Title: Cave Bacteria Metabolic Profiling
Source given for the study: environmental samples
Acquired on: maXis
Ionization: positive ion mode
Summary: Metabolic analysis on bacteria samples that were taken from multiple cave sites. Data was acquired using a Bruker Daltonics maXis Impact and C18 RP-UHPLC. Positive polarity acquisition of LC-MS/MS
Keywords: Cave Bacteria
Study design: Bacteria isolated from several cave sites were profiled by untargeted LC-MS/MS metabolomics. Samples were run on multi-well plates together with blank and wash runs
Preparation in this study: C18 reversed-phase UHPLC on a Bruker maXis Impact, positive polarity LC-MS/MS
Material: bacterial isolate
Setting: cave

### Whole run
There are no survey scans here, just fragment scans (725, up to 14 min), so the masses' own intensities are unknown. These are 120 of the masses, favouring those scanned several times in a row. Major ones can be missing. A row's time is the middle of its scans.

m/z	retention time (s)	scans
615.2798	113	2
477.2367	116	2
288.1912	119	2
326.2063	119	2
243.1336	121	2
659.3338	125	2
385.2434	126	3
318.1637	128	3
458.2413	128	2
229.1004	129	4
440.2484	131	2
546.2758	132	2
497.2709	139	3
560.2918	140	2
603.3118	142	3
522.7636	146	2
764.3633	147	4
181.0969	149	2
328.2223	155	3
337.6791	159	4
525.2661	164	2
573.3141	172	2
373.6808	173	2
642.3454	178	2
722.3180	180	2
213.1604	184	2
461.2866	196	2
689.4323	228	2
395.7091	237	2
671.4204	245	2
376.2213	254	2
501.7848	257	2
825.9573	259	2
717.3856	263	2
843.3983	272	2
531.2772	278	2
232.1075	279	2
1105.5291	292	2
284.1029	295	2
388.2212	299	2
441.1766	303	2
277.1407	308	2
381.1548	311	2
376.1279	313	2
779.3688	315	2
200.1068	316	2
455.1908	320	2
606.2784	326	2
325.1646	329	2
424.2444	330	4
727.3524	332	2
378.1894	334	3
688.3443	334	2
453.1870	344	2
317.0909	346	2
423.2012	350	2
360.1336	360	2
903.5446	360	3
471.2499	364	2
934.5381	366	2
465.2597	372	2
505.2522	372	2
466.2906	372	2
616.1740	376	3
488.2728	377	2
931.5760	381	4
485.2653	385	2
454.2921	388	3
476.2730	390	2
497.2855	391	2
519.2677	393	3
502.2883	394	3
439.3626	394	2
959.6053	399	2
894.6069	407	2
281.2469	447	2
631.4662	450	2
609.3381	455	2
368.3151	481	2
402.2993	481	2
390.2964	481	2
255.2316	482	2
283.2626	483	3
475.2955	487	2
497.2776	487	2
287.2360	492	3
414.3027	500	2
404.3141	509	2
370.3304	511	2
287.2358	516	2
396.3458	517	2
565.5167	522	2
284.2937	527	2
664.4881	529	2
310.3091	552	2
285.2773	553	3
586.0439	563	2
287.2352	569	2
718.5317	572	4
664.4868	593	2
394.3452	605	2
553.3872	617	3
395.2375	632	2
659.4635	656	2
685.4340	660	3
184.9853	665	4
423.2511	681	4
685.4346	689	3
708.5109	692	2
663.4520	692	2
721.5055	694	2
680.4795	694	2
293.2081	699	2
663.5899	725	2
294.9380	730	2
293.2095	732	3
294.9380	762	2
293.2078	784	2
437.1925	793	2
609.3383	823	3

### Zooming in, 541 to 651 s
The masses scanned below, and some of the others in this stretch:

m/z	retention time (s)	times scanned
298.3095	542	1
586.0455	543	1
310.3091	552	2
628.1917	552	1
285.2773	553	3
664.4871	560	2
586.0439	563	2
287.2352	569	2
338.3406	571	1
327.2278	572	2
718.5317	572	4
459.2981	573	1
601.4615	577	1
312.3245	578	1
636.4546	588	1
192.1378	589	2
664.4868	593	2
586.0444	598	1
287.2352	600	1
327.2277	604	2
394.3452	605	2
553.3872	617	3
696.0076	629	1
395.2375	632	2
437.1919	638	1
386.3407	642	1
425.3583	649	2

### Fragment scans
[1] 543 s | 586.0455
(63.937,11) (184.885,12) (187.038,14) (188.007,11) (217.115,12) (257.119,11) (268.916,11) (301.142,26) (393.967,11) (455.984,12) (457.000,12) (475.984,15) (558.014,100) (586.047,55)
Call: Candidate ion formulas, none certain: C18H21NO19P+ 0.61. Assuming C18H21NO19P+: peaks explained: 558.014 C16H17NO19P+, 475.984 C15H11NO15P+, 457.000 C13H14O16P+, 455.984 C12H11NO16P+, 393.967 C7H9NO16P+. Mass differences fit C2H4 to 558.014, C5H7NO3 to 457.000.

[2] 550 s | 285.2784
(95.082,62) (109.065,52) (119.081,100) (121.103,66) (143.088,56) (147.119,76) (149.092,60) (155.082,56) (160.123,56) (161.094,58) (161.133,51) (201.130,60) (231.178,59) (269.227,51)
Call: Best ion formula, uncertain: C18H37O2+. A better scan would help confirm this. Much of the strong signal is not assigned to this ion.

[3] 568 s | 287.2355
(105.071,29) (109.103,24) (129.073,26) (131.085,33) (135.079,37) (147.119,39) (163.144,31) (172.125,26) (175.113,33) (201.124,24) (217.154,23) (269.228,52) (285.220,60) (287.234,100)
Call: Best ion formula, uncertain: C20H31O+.

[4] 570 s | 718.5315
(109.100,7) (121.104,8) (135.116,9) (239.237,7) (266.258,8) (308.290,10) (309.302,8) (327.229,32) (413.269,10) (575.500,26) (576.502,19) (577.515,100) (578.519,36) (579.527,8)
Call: Ion C39H77NO8P+, likely [M+H]+ of C39H76NO8P; structure open. (p = 0.80).
Peak formulas, by exact mass: 576.502 C36H66NO4+; 413.269 C19H42O7P+; 239.237 C16H31O+; 135.116 C10H15+; 109.100 C8H13+

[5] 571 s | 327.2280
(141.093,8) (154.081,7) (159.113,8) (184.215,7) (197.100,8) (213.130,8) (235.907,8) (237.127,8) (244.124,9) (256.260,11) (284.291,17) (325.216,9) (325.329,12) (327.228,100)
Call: Composition C20H32NaO2+; not identified further. This ion alone may not settle the call.

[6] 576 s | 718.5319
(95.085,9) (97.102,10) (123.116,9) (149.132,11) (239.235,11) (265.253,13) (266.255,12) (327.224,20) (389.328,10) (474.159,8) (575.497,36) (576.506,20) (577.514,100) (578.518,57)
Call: Likely the lipid PE 34:1 (C39H76NO8P, [M+H]+). (p = 0.75).
Peak formulas, by exact mass: 578.518 C36H68NO4+; 576.506 C33H71NO4P+; 389.328 C22H45O5+; 265.253 C18H33O+; 239.235 C16H31O+; 149.132 C11H17+; 123.116 C9H15+; 97.102 C7H13+; 95.085 C7H11+

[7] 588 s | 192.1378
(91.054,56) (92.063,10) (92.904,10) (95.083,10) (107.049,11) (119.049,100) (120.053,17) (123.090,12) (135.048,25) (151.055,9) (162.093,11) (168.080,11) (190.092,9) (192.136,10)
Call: Tentatively DEET, CCN(CC)C(=O)c1cccc(C)c1 (C12H17NO, [M+H]+). (p = 0.58). Class: Benzene and substituted derivatives.
Peak formulas, by exact mass: 162.093 C10H12NO+ (loss of C2H6); 119.049 C8H7O+ (loss of C4H11N); 107.049 C7H7O+ (loss of C5H11N); 91.054 C7H7+
Candidates for C12H17NO [M+H]+, with the chance of each: 0.58 DEET, CCN(CC)C(=O)c1cccc(C)c1; 0.03 N,N-diethyl-2-methylbenzamide, CCN(CC)C(=O)c1ccccc1C; 0.39 none of these

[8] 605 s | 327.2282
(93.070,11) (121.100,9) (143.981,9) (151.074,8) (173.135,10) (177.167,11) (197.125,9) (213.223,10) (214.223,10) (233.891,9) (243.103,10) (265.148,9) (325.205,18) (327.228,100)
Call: Best ion formula, uncertain: C20H32NaO2+. This ion alone may not settle the call.

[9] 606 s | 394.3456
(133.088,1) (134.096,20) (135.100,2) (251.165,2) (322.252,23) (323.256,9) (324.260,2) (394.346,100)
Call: Tentatively DODPA, CC(C)(C)CC(C)(C)c1ccc(Nc2ccc(C(C)(C)CC(C)(C)C)cc2)cc1 (C28H43N, [M+H]+). (p = 0.70).
Peak formulas, by exact mass: 394.346 C28H44N+ (precursor); 322.252 C23H32N+ (loss of C5H12); 134.096 C9H12N+
Candidates for C28H43N [M+H]+, with the chance of each: 0.70 DODPA, CC(C)(C)CC(C)(C)c1ccc(Nc2ccc(C(C)(C)CC(C)(C)C)cc2)cc1; 0.12 CCCCCC(C)(C)c1ccc(Nc2ccc(C(C)(C)CCCCC)cc2)cc1; 0.04 CCC(C)(C)C(C)(C)c1ccc(Nc2ccc(C(C)(C)C(C)(C)CC)cc2)cc1; 0.14 none of these

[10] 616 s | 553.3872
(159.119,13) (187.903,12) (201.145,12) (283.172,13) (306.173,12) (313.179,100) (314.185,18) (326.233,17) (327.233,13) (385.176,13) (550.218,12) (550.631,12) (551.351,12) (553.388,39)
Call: Best ion formula, uncertain: C33H54NaO5+. A better scan would help confirm this.

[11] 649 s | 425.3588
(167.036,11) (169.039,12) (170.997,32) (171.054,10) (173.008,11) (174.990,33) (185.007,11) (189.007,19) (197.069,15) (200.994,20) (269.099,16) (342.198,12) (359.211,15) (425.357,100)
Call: No confident match or formula.

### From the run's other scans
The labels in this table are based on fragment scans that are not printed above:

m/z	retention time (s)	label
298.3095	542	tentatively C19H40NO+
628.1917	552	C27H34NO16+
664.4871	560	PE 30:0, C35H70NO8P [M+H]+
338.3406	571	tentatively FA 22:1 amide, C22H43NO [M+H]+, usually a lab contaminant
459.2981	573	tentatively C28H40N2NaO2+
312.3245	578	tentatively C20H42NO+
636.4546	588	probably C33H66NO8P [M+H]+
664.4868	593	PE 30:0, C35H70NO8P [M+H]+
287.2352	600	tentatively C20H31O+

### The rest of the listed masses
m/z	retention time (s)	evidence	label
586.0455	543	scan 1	unlabelled
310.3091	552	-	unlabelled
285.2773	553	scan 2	tentatively C18H37O2+ (the spectrum may be mixed)
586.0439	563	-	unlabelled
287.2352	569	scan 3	tentatively C20H31O+
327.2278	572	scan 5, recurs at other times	probably C20H32NaO2+ (perhaps background, or a peak's tail)
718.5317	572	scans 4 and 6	likely PE 34:1, C39H76NO8P [M+H]+
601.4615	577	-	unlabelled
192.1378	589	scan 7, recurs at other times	tentatively DEET, C12H17NO [M+H]+ (perhaps background, or a peak's tail)
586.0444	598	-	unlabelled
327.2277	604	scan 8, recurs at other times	tentatively C20H32NaO2+ (perhaps background, or a peak's tail)
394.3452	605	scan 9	tentatively DODPA, C28H43N [M+H]+, usually a lab contaminant
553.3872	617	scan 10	tentatively C33H54NaO5+
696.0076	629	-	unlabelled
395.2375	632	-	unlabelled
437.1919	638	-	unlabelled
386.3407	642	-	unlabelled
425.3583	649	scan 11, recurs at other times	unlabelled (perhaps background, or a peak's tail)